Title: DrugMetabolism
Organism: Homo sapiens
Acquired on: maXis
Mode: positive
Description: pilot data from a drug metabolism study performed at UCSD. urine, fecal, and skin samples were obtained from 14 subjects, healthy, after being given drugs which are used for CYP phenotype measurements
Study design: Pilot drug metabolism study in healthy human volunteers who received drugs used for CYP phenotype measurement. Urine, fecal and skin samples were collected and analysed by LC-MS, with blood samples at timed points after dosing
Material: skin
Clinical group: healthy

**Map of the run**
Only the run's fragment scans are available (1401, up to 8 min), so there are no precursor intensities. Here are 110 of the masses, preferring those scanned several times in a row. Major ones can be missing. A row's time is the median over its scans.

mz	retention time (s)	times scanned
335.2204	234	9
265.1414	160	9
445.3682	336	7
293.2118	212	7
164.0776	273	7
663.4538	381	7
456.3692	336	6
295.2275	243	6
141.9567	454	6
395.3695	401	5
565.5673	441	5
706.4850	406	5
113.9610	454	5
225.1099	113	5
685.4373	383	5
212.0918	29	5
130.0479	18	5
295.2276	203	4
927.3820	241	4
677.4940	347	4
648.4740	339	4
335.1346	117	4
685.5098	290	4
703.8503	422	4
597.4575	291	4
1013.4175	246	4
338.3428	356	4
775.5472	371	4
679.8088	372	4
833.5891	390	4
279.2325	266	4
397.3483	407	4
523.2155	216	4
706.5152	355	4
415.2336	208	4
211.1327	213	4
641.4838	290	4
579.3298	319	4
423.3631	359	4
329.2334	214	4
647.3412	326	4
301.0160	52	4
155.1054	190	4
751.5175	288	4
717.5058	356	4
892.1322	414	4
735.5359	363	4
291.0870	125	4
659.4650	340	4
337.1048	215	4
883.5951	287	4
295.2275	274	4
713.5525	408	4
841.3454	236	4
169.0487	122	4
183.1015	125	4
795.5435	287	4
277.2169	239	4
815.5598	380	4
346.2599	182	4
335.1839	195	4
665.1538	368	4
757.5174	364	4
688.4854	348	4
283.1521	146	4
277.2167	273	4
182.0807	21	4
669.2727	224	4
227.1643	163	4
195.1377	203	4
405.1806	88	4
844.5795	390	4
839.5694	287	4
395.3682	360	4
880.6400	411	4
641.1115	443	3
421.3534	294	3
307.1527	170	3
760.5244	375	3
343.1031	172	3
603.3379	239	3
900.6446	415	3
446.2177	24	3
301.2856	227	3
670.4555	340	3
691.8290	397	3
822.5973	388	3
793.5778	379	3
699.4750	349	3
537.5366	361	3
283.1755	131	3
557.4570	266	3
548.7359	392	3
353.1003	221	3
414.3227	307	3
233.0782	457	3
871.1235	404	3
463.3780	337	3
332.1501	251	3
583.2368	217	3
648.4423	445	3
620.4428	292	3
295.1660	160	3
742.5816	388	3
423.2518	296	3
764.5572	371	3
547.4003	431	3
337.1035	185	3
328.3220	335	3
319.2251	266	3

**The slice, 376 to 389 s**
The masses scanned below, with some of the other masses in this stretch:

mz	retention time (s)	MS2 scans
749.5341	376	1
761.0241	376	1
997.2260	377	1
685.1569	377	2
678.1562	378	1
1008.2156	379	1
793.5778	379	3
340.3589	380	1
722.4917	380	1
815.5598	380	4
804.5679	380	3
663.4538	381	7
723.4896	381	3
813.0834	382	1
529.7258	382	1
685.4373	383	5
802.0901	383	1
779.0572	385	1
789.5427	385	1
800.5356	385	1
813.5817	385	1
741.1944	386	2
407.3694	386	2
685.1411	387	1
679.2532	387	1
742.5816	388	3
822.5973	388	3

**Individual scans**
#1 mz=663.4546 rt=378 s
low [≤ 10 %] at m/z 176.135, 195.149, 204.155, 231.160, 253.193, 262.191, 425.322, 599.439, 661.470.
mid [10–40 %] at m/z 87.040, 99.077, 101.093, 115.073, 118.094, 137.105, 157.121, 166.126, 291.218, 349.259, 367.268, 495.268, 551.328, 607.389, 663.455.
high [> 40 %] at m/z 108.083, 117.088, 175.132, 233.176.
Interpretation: Composition C42H64O4P+; not identified further. A better scan would help confirm this. Much of the strong signal is not assigned to this ion.

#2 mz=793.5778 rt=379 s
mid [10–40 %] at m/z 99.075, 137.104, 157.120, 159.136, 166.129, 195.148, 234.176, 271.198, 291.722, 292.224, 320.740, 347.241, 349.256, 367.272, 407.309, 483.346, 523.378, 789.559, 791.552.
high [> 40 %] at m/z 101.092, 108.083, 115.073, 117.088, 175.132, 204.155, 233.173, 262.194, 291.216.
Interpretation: Ion formula probably C44H83NaO8P+. This ion alone may not settle the call.

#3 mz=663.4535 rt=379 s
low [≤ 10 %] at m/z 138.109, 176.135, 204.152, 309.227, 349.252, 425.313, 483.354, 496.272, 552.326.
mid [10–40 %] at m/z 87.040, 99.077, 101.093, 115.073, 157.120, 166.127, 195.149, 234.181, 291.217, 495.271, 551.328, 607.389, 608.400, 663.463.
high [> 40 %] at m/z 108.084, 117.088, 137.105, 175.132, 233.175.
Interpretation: Composition C42H64O4P+; not identified further. A better scan would help confirm this. Much of the strong signal is not assigned to this ion.

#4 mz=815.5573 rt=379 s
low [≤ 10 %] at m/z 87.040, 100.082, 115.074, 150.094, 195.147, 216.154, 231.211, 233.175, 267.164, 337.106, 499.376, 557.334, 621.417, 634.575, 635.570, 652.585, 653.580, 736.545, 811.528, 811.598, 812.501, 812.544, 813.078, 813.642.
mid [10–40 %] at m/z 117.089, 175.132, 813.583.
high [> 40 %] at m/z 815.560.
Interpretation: Composition C46H81NaO8P+; not identified further. This ion alone may not settle the call.

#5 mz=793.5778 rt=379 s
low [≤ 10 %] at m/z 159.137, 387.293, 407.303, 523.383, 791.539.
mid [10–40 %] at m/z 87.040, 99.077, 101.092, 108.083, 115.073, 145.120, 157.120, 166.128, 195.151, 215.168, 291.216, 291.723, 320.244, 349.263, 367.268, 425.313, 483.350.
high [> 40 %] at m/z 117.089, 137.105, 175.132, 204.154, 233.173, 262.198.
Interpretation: Ion formula probably C44H83NaO8P+. This ion alone may not settle the call.

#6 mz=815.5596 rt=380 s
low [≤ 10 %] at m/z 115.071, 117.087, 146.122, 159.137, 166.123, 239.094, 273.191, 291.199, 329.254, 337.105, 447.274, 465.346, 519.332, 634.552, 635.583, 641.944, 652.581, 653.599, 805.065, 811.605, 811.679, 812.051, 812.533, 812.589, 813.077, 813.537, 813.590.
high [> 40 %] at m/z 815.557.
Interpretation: Ion formula probably C46H81NaO8P+. This ion alone may not settle the call.

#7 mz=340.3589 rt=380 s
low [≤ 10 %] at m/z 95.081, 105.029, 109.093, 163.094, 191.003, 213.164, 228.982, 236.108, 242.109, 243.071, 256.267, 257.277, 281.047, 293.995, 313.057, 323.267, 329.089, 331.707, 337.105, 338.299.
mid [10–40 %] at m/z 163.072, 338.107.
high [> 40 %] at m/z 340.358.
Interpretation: Ion formula probably C22H46NO+. A better scan would help confirm this.

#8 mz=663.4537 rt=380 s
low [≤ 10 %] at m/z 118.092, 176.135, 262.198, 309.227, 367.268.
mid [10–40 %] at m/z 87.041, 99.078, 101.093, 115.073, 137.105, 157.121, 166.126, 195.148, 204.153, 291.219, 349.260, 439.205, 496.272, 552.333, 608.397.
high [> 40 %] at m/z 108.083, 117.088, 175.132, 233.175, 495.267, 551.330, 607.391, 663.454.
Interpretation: Composition C42H64O4P+; not identified further. A better scan would help confirm this.

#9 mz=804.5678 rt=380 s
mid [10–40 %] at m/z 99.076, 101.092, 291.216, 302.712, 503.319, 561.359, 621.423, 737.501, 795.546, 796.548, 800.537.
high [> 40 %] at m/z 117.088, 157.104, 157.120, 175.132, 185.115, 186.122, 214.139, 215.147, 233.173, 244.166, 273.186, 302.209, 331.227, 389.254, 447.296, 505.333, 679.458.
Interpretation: Ion formula probably C45H79N3O7P+. This ion alone may not settle the call.
Peak formulas, by exact mass: 175.132 = C9H19O3+ | 186.122 = C8H16N3O2+ | 233.173 = C12H25O4+ | 244.166 = C11H22N3O3+ | 273.186 = C18H25O2+ | 302.209 = C19H28NO2+ | 503.319 = C25H48N2O6P+ | 505.333 = C25H50N2O6P+ | 561.359 = C28H54N2O7P+ | 621.423 = C36H62O6P+ | 737.501 = C44H70N2O5P+

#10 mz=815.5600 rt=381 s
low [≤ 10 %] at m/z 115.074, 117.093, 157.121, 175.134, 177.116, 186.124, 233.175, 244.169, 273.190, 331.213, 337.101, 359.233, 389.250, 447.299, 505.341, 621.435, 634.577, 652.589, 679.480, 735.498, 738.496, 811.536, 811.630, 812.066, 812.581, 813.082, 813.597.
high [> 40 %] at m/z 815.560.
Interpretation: Ion formula probably C46H81NaO8P+. This ion alone may not settle the call.

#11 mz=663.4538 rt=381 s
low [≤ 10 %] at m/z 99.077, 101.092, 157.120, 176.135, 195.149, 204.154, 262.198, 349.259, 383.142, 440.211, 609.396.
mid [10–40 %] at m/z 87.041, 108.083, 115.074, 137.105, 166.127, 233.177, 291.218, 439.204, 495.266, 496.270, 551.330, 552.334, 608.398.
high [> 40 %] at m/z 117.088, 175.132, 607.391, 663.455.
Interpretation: Composition C42H64O4P+; not identified further. A better scan would help confirm this.

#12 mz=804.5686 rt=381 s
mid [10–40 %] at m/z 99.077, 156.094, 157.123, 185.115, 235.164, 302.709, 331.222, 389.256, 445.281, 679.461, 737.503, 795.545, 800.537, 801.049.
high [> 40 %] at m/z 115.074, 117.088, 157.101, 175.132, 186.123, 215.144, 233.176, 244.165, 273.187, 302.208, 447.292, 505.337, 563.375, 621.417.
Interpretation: Fragments with one fitting formula: 157.123 C9H17O2+, 157.101 C12H13+. No confident formula. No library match.

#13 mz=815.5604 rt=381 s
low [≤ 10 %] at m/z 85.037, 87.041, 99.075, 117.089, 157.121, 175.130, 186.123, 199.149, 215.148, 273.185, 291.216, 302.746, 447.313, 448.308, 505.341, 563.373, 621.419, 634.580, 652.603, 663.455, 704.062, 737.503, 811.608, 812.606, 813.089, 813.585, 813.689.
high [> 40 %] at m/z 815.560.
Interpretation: Ion formula probably C46H81NaO8P+. This ion alone may not settle the call.

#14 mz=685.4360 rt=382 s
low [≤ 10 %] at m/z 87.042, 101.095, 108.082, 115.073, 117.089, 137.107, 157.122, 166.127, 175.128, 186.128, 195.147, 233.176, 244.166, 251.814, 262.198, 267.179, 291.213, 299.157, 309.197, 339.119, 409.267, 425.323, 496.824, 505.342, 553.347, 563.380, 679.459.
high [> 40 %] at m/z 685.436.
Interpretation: Composition C42H63NaO4P+; not identified further. This ion alone may not settle the call.

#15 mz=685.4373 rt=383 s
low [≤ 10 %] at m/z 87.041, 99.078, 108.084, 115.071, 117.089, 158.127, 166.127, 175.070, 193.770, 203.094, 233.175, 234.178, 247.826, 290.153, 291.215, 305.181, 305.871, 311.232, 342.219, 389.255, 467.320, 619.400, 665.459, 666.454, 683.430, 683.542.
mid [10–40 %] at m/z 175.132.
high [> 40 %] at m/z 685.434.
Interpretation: Composition C42H63NaO4P+; not identified further. This ion alone may not settle the call.

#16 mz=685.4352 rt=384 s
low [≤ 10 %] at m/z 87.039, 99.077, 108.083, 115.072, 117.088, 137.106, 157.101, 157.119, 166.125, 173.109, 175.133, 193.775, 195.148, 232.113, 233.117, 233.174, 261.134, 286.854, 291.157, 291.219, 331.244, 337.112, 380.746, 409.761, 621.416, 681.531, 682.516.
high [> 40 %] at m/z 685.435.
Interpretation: Composition C42H63NaO4P+; not identified further. This ion alone may not settle the call.

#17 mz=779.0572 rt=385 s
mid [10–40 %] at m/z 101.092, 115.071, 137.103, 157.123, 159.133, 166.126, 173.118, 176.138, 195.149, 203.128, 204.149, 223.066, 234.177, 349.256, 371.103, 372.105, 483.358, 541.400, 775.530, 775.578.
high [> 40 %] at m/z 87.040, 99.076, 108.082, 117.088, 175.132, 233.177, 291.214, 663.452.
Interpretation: Fragments with one fitting formula: 157.123 C9H17O2+, 108.082 C7H10N+. No confident formula. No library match.

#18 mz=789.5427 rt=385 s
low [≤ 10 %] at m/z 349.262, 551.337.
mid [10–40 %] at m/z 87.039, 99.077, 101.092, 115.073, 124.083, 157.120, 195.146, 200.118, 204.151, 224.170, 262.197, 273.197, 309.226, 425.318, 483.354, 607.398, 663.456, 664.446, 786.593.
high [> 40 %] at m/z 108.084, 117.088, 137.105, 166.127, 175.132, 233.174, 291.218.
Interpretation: Ion formula probably C46H78O8P+. This ion alone may not settle the call. Much of the strong signal is not assigned to this ion.

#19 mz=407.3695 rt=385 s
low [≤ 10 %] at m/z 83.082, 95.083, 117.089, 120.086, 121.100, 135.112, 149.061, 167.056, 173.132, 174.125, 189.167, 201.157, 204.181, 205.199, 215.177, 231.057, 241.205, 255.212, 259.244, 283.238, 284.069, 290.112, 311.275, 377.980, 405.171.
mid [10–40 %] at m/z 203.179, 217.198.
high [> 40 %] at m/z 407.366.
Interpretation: Composition C30H47+; not identified further. A better scan would help confirm this.
Peak formulas, by exact mass: 121.100 = C9H13+ | 173.132 = C13H17+ | 203.179 = C15H23+ | 215.177 = C16H23+ | 255.212 = C19H27+ | 311.275 = C23H35+ loss of C7H12 | 407.366 = C30H47+ (precursor)

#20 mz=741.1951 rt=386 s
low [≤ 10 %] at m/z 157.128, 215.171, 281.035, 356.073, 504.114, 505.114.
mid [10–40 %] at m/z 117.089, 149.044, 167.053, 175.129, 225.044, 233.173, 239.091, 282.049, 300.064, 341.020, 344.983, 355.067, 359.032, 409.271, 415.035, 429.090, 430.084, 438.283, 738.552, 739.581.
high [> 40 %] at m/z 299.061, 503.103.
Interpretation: Reads as siloxane background ion. A better scan would help confirm this.

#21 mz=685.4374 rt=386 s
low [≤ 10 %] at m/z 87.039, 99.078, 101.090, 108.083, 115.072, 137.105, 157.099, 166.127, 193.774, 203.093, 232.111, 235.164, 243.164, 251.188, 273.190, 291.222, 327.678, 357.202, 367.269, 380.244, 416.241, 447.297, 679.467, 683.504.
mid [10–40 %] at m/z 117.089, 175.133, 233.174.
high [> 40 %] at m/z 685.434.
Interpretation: Composition C42H63NaO4P+; not identified further. This ion alone may not settle the call.

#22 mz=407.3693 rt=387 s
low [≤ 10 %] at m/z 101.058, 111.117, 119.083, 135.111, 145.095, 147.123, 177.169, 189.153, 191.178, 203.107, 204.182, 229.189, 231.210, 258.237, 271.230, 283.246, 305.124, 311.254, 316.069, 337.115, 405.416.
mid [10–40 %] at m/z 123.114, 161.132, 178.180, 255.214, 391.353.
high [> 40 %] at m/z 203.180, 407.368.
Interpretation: Composition C30H47+; not identified further. A better scan would help confirm this.

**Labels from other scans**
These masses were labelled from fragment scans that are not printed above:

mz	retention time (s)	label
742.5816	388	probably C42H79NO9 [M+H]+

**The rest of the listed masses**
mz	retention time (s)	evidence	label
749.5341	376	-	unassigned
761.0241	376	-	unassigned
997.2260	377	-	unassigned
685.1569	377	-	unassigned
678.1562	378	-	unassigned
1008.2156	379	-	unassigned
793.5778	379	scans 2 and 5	tentatively C44H83NaO8P+
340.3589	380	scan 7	tentatively C22H46NO+
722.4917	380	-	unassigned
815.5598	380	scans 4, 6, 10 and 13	probably C46H81NaO8P+
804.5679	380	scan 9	tentatively C45H79N3O7P+
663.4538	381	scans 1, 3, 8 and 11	probably C42H64O4P+ (the spectrum may be mixed)
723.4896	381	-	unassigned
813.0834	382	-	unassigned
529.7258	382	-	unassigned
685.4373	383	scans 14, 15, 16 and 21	probably C42H63NaO4P+
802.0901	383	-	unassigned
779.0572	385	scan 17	unassigned
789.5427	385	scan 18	tentatively C46H78O8P+ (the spectrum may be mixed)
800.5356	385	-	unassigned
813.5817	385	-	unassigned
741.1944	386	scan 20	probably a siloxane background ion
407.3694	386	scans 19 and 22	probably C30H47+
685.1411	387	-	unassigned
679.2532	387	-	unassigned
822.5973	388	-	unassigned